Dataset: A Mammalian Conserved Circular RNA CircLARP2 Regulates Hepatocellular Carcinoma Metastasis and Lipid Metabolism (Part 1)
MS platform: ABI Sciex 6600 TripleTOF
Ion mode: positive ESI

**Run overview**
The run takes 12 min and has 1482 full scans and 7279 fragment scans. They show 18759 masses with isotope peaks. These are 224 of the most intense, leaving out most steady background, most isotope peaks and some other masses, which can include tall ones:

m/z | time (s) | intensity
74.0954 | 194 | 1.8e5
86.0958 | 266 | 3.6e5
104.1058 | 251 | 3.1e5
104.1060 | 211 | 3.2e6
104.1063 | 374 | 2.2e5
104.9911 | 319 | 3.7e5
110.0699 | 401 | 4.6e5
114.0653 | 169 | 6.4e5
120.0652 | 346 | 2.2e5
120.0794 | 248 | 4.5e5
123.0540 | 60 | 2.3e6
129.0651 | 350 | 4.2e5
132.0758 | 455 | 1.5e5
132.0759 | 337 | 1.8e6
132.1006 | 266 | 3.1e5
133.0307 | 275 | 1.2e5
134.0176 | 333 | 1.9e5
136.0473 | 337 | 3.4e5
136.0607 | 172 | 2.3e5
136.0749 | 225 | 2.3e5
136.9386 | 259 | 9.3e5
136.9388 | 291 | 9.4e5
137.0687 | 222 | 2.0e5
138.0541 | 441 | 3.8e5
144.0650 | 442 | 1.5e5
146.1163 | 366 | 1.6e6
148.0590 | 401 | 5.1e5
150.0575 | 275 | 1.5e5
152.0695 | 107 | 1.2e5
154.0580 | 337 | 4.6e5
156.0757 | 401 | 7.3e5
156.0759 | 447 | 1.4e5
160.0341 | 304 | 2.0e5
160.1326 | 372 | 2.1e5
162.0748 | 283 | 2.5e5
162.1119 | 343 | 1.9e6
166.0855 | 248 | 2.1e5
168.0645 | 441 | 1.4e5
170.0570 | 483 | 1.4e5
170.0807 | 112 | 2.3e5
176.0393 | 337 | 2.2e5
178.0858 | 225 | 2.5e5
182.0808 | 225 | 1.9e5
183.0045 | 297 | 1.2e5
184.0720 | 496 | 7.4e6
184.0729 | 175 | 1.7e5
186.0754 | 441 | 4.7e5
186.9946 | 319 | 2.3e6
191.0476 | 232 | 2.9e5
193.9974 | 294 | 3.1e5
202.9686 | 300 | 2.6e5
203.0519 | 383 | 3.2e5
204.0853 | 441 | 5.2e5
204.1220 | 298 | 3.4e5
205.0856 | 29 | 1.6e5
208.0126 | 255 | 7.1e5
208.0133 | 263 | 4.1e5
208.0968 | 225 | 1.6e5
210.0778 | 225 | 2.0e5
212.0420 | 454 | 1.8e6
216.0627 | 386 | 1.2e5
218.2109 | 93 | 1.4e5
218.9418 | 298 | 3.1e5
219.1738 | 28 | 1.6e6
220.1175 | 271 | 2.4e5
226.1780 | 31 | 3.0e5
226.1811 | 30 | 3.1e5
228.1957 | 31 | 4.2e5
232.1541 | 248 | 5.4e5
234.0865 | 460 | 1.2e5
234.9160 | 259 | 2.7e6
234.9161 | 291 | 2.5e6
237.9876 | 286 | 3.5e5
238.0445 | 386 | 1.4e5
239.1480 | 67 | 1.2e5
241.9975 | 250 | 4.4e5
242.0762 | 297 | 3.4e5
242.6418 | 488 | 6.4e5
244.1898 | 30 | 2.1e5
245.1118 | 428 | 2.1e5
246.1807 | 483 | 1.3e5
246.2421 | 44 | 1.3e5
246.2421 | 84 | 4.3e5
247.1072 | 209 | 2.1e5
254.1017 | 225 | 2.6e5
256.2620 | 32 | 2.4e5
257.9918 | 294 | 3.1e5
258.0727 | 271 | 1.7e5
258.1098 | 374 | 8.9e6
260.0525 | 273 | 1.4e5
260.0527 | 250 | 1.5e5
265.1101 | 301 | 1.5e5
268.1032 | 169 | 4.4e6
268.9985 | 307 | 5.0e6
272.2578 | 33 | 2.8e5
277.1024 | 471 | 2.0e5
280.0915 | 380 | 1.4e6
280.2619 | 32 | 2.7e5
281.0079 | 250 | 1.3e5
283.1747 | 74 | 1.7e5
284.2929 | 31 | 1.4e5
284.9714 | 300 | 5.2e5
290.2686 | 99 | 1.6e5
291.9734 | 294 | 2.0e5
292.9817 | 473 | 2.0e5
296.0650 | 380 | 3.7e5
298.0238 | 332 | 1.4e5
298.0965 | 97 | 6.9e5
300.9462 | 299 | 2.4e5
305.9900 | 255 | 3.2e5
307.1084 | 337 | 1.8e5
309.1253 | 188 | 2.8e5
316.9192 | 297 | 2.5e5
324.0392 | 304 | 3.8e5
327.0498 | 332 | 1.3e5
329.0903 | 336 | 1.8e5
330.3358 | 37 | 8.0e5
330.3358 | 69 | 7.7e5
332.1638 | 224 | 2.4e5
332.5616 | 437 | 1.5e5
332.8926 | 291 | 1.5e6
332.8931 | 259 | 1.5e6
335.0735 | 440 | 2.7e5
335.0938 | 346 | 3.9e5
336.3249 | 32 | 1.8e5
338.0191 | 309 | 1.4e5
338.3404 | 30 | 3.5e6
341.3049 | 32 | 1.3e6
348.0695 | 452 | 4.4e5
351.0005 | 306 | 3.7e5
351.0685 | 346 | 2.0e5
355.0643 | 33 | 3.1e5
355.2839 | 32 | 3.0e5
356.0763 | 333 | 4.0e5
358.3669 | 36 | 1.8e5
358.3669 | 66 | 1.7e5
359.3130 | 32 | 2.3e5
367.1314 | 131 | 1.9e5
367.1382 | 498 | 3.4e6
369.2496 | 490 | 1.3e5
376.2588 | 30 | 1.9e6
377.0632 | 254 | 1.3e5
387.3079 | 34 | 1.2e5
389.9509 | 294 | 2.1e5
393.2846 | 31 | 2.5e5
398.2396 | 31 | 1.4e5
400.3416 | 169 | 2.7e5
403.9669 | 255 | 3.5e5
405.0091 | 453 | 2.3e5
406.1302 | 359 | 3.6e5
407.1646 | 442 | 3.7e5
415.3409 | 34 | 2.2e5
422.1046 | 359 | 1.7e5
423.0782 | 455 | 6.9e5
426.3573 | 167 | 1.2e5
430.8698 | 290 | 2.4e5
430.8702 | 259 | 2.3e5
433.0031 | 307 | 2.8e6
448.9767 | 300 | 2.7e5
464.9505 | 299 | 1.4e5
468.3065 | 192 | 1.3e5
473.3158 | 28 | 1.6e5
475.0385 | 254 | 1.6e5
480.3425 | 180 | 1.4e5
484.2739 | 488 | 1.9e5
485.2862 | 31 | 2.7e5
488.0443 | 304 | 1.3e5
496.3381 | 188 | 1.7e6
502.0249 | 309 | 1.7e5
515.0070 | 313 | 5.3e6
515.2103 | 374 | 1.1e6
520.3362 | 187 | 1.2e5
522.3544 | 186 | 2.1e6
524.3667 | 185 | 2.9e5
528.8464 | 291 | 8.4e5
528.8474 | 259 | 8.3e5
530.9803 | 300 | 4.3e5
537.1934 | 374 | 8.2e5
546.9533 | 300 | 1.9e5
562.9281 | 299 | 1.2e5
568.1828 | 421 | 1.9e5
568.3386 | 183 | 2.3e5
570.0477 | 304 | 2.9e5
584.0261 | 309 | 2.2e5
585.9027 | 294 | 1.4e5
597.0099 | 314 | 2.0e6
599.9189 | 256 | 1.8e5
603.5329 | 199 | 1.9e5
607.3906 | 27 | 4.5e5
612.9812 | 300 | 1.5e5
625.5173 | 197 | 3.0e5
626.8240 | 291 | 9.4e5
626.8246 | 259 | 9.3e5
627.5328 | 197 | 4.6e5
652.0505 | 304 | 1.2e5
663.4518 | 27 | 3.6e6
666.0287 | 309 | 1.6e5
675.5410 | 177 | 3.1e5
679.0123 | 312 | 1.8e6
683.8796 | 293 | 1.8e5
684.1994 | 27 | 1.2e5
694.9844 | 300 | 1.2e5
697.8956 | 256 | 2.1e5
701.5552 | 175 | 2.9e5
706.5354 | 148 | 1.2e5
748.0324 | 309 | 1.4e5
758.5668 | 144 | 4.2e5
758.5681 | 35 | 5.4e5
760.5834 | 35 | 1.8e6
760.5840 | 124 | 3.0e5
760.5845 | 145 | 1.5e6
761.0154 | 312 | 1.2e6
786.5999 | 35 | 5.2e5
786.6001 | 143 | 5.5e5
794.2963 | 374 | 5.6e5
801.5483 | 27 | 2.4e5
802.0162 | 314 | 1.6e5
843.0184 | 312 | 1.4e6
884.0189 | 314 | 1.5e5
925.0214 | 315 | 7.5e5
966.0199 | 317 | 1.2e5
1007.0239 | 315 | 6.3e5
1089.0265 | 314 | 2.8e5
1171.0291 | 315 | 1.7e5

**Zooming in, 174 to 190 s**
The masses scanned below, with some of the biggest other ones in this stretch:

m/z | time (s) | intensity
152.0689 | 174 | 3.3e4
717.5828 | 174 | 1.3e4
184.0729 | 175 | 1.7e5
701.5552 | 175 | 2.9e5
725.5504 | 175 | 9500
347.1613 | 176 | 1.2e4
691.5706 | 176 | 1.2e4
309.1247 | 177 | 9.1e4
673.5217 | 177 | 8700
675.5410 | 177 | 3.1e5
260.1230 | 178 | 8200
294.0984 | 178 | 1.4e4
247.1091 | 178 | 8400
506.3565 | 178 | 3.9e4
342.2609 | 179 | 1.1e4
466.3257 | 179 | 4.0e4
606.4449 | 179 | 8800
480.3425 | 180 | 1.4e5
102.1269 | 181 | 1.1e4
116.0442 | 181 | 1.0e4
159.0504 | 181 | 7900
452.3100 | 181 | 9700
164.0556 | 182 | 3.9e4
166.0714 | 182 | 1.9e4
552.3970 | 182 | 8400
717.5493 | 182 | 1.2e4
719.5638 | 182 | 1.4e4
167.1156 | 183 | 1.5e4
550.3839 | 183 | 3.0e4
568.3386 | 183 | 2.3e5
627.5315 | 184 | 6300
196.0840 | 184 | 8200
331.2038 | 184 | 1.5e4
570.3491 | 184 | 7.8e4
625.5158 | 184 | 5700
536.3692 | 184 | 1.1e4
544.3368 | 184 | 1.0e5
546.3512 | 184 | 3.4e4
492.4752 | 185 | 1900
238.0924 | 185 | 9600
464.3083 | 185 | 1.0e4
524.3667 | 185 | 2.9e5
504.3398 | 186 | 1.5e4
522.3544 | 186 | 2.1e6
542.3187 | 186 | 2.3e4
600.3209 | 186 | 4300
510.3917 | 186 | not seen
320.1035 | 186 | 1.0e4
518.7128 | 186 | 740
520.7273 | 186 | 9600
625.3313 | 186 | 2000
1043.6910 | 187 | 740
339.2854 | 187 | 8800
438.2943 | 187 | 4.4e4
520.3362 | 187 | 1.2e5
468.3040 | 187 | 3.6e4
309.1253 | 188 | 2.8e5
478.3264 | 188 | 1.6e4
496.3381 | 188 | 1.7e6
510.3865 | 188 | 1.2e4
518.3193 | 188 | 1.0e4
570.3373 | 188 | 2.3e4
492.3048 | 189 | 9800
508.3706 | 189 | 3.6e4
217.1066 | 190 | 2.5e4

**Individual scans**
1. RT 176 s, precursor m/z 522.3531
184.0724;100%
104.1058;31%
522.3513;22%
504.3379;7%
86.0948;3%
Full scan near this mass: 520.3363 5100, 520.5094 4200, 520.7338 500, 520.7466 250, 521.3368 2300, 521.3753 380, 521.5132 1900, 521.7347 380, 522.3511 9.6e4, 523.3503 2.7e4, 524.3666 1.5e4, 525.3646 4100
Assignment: Level 3: LPC 18:1 | C26H52NO7P | [M+H]+.
Peak formulas, by exact mass: 104.1058 C5H14NO+ | 184.0724 C5H15NO4P+ | 522.3513 precursor

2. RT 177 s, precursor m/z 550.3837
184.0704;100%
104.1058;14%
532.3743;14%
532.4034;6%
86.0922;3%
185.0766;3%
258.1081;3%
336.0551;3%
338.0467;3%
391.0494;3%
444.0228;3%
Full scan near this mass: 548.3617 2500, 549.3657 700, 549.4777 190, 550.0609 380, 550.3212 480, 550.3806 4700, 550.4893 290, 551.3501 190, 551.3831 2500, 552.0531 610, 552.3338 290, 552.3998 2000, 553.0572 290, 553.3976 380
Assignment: Ion formula C28H57NO7P+; adduct and structure open. A better scan would help confirm this.

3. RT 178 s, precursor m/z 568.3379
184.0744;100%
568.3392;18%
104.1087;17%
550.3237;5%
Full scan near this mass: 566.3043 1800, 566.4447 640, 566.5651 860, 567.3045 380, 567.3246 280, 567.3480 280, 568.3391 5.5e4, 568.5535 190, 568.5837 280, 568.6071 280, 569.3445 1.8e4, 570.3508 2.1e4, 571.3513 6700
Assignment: A weak lead: LPC 22:6, C30H50NO7P, [M+H]+. Estimated probability 0.53.
Peak formulas, by exact mass: 550.3237 C30H49NO6P+ (H2O lost) | 568.3392 precursor

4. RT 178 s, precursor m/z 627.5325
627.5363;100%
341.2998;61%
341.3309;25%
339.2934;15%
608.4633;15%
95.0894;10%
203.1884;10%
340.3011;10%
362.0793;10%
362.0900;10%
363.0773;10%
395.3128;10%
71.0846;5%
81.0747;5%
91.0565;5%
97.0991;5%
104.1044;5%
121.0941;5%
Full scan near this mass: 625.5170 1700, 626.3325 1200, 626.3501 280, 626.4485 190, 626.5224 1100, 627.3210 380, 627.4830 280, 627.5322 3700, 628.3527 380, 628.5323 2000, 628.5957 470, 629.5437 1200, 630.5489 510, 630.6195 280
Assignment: Tentative composition C41H71O4+. This spectrum alone may not be enough to confirm it. Some main peaks are unassigned, so the spectrum may be mixed.

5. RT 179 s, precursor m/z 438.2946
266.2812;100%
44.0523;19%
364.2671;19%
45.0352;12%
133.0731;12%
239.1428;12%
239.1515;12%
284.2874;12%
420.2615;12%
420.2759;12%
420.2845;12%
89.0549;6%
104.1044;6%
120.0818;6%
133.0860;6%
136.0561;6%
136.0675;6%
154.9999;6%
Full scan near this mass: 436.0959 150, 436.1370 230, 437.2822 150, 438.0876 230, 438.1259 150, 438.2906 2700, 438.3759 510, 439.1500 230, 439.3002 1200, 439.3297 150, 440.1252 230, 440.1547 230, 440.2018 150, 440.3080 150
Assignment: Ion formula C21H45NO6P+; adduct and structure open. A better scan would help confirm this.

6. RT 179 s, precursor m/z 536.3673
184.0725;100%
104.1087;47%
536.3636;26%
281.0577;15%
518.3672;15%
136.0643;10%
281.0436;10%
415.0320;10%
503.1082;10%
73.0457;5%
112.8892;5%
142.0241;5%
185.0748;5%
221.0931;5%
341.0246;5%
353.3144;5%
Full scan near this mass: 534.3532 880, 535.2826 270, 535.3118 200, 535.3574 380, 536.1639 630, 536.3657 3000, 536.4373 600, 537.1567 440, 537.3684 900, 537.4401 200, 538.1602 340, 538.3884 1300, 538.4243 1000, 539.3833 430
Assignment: A weak lead: LPC 19:1, C27H54NO7P, [M+H]+. A better scan would help confirm this. Estimated probability 0.66.
Peak formulas, by exact mass: 184.0725 C5H15NO4P+ | 221.0931 C9H18O4P+

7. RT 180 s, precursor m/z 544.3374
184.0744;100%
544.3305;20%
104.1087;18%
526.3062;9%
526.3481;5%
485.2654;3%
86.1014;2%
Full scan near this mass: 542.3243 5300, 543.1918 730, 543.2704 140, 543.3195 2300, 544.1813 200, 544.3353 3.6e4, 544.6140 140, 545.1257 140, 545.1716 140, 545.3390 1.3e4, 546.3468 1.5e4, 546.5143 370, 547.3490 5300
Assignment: Comes out with scan 1, and the two masses fit one molecule, C26H52NO7P, as [M+H]+ there and [M+Na]+ here. The ion is then C26H52NNaO7P+.

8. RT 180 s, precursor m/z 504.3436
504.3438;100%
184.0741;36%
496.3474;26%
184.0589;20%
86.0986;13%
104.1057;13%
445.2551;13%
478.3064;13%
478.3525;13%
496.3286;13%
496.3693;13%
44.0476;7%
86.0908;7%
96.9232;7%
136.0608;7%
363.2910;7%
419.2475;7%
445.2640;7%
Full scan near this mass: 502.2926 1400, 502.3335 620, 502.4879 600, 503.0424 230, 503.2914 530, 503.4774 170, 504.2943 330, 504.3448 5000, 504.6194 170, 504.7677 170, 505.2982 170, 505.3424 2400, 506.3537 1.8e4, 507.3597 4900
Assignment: Ion formula C26H51NO6P+; adduct and structure open. This ion alone may not settle the call.

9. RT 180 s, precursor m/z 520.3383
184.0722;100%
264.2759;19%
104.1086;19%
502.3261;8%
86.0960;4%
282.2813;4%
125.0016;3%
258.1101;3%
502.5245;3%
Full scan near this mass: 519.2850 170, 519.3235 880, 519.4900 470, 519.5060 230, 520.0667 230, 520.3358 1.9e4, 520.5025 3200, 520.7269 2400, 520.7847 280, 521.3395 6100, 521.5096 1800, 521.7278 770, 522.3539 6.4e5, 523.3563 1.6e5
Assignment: C26H51NO7P+; most likely C26H50NO7P as [M+H]+. No structure assigned. Estimated probability 0.82.
Peak formulas, by exact mass: 86.0960 C5H12N+ | 184.0722 C5H15NO4P+ | 282.2813 C18H36NO+ | 502.3261 C26H49NO6P+ (H2O lost)

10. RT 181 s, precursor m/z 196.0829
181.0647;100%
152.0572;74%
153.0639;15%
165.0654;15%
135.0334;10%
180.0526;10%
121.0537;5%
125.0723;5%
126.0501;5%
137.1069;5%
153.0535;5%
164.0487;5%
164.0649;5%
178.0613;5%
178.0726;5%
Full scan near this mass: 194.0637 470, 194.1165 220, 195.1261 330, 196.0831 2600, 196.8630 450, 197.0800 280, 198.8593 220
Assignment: C7H10N5O2+; most likely C7H9N5O2 as [M+H]+. No structure assigned. A better scan would help confirm this. Estimated probability 0.74.
Peak formulas, by exact mass: 152.0572 C5H6N5O+ (C2H4O lost) | 178.0726 C7H8N5O+ (H2O lost) | 180.0526 C6H6N5O2+ (CH4 lost)

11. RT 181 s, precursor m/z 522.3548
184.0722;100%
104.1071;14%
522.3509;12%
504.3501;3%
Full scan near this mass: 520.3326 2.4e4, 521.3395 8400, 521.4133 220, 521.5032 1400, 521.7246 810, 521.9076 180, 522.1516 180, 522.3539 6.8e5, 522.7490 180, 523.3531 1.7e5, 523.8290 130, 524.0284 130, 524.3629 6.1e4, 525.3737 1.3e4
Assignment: Ion formula C26H53NO7P+; adduct and structure open. Estimated probability 1.00. Likely class: Glycerophospholipids.
Peak formulas, by exact mass: 104.1071 C5H14NO+ | 184.0722 C5H15NO4P+ | 522.3509 precursor

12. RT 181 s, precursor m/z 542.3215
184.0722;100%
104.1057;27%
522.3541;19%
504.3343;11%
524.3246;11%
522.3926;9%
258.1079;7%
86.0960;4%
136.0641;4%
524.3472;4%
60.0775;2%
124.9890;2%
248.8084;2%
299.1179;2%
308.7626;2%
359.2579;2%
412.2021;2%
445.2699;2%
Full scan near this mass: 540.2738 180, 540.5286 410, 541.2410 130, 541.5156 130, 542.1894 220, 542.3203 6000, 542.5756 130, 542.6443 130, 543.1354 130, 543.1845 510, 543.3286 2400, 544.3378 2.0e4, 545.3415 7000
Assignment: Comes out with scan 9, and together they fit one molecule, C26H50NO7P, as [M+H]+ there and [M+Na]+ here. The ion is then C26H50NNaO7P+.
Peak formulas, by exact mass: 86.0960 C5H12N+ | 104.1057 C5H14NO+

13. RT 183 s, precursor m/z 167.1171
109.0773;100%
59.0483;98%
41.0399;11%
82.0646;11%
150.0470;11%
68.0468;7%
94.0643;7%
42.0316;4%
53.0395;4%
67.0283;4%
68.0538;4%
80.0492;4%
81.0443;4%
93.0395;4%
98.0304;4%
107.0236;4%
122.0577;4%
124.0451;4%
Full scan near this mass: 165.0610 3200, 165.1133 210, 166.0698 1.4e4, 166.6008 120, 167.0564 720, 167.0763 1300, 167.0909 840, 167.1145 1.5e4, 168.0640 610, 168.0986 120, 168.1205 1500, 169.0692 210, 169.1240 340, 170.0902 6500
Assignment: Ion formula C9H15N2O+; adduct and structure open. Estimated probability 0.96.
Peak formulas, by exact mass: 41.0399 C3H5+ | 59.0483 C3H7O+ | 82.0646 C5H8N+ (C4H7NO lost) | 94.0643 C6H8N+ (C3H7NO lost) | 109.0773 C6H9N2+ (C3H6O lost)

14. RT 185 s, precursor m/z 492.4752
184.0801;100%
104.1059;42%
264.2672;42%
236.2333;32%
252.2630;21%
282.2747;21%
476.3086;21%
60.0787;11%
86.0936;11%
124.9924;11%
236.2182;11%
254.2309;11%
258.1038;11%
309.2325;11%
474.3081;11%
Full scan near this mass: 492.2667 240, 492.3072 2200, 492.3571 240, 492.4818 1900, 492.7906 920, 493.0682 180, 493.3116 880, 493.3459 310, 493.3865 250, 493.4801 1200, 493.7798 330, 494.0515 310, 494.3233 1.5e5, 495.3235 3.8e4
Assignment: Level 3: Cer 18:1;O2/14:0 | C32H63NO3 | [M+H-H2O]+.
Peak formulas, by exact mass: 264.2672 C18H34N+

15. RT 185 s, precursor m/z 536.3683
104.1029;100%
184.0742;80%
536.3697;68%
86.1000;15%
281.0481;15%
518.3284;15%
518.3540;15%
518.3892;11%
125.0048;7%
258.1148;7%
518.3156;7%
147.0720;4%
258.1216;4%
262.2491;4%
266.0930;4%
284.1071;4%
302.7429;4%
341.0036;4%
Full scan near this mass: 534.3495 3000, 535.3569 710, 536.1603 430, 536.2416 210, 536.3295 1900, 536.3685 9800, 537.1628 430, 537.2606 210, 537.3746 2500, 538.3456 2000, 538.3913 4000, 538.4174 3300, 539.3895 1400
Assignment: Ion formula C27H55NO7P+; adduct and structure open. A better scan would help confirm this.

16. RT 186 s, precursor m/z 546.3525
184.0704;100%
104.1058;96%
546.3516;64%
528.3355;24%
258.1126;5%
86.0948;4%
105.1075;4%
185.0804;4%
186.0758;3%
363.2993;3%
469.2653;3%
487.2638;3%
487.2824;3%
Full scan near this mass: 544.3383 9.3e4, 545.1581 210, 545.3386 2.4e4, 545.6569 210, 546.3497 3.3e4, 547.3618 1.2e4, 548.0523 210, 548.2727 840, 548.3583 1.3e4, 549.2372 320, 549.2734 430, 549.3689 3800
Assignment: Tentative composition C26H54NNaO7P+. Estimated probability 0.67. Likely class: Glycerophospholipids.
Peak formulas, by exact mass: 104.1058 C5H14NO+ | 546.3516 precursor

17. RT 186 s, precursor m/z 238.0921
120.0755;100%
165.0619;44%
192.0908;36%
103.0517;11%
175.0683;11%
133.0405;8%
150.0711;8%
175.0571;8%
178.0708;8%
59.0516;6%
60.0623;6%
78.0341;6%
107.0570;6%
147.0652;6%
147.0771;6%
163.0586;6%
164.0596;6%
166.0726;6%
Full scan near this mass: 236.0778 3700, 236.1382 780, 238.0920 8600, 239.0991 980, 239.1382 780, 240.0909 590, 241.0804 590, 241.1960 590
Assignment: Tentative composition C9H12N5O3+. A better scan would help confirm this.

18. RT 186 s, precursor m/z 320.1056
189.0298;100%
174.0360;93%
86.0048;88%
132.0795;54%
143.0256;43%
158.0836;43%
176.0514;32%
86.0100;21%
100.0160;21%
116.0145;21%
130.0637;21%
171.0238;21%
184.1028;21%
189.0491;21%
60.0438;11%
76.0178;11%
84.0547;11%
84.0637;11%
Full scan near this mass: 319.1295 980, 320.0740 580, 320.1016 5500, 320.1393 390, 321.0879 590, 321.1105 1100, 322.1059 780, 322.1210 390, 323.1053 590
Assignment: C15H18N3O3S+; most likely C15H17N3O3S as [M+H]+. No structure assigned. Estimated probability 0.82.
Peak formulas, by exact mass: 60.0438 C2H6NO+ | 84.0547 C3H6N3+ | 86.0048 C3H4NS+ | 130.0637 C9H8N+ | 132.0795 C9H10N+ | 174.0360 C10H8NS+ | 176.0514 C10H10NS+ | 189.0298 C9H5N2O3+ | 189.0491 C10H9N2S+
Chance of each structure for C15H17N3O3S [M+H]+: O=C(O)CNC(=O)C1CSC(Cc2c[nH]c3ccccc23)N1 (in silico), p=22% | not listed, p=78%

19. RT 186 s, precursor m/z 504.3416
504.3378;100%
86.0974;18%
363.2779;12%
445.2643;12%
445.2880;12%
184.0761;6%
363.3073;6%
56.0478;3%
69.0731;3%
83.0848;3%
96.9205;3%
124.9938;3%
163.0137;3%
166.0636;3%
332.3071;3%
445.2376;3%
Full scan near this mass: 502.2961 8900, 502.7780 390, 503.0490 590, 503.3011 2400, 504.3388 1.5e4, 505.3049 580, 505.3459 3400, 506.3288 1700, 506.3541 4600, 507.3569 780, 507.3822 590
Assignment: Low-mass fragments fit 86.0974 C5H12N+, 83.0848 C6H11+. No confident formula. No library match.

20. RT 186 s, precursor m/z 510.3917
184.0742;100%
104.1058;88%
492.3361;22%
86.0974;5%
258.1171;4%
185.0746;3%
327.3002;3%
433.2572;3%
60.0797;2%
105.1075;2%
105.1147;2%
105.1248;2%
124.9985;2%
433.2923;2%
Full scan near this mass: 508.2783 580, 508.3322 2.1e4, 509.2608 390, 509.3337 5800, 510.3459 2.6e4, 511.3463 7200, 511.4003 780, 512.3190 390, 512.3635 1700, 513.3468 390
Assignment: Probably LPC O-18:0, C26H56NO6P, as [M+H]+. Estimated probability 0.75.
Peak formulas, by exact mass: 86.0974 C5H12N+ | 104.1058 C5H14NO+

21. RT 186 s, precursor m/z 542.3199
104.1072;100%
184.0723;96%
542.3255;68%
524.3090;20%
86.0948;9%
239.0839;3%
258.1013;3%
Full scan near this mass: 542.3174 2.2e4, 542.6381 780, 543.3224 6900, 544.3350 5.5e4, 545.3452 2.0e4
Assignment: Comes out with scan 9, and together they fit one molecule, C26H50NO7P, as [M+H]+ there and [M+Na]+ here. So this ion is probably C26H50NNaO7P+.
Peak formulas, by exact mass: 104.1072 C5H14NO+ | 524.3090 C26H48NNaO6P+ (H2O lost) | 542.3255 precursor

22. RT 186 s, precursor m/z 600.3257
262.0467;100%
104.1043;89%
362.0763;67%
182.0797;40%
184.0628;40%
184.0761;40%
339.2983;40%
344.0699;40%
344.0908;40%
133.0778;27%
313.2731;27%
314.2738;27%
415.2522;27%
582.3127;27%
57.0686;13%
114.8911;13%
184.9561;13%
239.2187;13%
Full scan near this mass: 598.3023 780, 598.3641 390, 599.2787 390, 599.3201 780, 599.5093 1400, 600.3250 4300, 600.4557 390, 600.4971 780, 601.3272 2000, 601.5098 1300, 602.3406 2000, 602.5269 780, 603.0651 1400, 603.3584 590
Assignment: Best formula C31H40F3N7O2 as [M+H]+; not identified further.
Peak formulas, by exact mass: 57.0686 C4H9+ | 133.0778 C5H10FN2O+ | 239.2187 C16H28F+ | 314.2738 C16H33FN5+ | 344.0699 C14H8F2N7O2+ | 344.0908 C19H13F3NO2+ | 582.3127 C31H39F3N7O+ (H2O lost)

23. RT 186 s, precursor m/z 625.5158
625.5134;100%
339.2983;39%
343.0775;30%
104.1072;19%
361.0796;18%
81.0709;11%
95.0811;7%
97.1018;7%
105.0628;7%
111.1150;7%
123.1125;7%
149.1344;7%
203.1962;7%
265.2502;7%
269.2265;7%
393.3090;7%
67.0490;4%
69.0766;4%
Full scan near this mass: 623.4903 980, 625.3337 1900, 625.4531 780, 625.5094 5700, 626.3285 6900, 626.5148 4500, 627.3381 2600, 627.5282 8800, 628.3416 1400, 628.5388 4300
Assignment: Tentative composition C41H69O4+. A better scan would help confirm this.

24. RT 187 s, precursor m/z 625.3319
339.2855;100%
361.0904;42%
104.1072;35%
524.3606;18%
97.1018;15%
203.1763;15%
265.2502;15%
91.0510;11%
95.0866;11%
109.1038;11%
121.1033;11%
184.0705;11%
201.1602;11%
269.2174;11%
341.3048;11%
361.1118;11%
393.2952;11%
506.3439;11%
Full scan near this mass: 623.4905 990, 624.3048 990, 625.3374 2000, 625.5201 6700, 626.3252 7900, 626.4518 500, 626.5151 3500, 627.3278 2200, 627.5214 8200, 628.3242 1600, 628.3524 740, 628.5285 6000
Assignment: Low-mass fragments fit 104.1072 C5H14NO+, 97.1018 C7H13+, 95.0866 C7H11+. Often a marker: 104.1072 (choline); isomers are possible. No confident formula. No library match. The spectrum may be mixed.

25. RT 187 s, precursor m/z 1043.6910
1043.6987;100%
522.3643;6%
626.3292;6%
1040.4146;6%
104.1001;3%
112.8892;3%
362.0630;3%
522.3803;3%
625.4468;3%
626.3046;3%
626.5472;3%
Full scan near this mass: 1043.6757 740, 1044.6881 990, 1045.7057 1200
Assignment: Tentative composition C52H105N2O14P2+. This ion alone may not settle the call.

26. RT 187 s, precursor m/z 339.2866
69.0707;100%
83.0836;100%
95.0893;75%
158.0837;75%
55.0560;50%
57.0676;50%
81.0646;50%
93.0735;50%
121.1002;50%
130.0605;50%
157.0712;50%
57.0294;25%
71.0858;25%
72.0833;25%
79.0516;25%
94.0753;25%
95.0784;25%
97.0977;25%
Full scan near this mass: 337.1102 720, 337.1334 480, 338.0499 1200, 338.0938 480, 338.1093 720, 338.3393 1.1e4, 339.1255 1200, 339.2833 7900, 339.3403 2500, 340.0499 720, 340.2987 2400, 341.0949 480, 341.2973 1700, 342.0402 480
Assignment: Tentative composition C21H39O3+. A better scan would help confirm this. Some main peaks are unassigned, so the spectrum may be mixed.

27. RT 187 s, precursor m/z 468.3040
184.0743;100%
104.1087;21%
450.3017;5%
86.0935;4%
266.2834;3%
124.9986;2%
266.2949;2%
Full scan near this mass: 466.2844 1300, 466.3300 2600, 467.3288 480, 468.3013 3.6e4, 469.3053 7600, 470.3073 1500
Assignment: LPC 14:0, C22H46NO7P, [M+H]+ (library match).
Peak formulas, by exact mass: 124.9986 C2H6O4P+

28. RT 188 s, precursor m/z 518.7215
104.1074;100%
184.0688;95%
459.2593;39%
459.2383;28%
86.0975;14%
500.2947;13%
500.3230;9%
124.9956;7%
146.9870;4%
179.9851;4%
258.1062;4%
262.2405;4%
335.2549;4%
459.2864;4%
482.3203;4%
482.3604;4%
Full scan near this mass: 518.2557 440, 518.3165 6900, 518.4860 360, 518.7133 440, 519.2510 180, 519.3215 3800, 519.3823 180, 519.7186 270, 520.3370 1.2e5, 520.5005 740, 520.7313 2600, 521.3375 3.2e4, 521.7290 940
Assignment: Low-mass fragments fit 104.1074 C5H14NO+, 86.0975 C5H12N+. Often a marker: 104.1074 (choline); isomers are possible. No confident formula. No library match.

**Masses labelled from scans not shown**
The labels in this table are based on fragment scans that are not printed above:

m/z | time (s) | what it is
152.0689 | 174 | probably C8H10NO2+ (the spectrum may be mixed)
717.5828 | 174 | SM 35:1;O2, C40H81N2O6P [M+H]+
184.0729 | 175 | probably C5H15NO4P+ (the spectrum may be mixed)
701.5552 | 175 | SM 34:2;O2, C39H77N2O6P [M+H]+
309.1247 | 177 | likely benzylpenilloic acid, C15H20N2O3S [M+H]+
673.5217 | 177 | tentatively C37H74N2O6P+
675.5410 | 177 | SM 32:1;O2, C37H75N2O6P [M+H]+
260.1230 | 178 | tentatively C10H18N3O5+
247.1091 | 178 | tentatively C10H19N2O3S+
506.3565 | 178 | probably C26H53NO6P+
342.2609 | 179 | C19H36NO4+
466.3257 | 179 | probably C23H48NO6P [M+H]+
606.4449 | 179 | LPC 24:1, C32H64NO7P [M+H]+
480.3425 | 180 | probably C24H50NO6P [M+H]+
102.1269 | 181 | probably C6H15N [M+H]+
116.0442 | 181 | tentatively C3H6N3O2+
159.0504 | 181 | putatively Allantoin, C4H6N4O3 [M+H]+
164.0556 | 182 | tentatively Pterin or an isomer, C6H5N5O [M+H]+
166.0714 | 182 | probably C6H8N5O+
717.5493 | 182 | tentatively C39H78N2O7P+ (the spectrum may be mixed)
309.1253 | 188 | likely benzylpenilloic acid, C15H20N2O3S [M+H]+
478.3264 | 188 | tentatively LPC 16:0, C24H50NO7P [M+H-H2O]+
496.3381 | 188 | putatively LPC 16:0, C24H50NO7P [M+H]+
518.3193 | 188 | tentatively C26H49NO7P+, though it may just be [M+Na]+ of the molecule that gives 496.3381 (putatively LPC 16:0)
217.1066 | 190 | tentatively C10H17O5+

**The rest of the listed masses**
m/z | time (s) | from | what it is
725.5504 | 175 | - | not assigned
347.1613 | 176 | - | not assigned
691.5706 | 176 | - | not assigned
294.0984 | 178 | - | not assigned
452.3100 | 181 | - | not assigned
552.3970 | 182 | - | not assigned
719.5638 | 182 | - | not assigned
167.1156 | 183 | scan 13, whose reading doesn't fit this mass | not assigned
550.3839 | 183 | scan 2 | probably C28H57NO7P+
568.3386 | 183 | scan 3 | tentatively LPC 22:6, C30H50NO7P [M+H]+
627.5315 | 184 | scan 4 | tentatively C41H71O4+ (the spectrum may be mixed)
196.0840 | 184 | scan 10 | probably C7H9N5O2 [M+H]+
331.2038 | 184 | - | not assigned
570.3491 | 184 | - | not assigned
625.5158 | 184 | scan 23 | tentatively C41H69O4+
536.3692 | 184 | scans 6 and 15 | tentatively LPC 19:1, C27H54NO7P [M+H]+
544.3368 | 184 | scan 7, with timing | probably [M+Na]+ of the molecule that gives 522.3544 (LPC 18:1)
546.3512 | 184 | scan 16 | tentatively C26H54NNaO7P+
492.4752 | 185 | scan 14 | Cer 18:1;O2/14:0, C32H63NO3 [M+H-H2O]+
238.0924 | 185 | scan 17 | tentatively C9H12N5O3+
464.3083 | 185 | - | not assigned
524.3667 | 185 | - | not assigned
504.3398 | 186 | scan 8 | probably C26H51NO6P+
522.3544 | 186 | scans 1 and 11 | LPC 18:1, C26H52NO7P [M+H]+
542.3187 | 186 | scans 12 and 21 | probably C26H50NNaO7P+
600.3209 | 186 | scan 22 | probably C31H40F3N7O2 [M+H]+
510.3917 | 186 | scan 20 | likely LPC O-18:0, C26H56NO6P [M+H]+ (not in the survey scan, so doubtful)
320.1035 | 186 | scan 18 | probably C15H17N3O3S [M+H]+
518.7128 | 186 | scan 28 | not assigned
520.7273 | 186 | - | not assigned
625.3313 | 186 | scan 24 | not assigned
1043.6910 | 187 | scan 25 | tentatively C52H105N2O14P2+
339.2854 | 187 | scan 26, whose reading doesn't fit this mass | not assigned
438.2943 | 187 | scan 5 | probably C21H45NO6P+
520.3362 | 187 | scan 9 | probably C26H50NO7P [M+H]+
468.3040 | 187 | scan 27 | putatively LPC 14:0, C22H46NO7P [M+H]+
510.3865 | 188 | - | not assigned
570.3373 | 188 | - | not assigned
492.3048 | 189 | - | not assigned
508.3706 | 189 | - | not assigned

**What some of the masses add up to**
- At 186 s, 2 masses probably come from one molecule, LPC 18:1 (C26H52NO7P): 522.3544 [M+H]+ and 544.3368 [M+Na]+.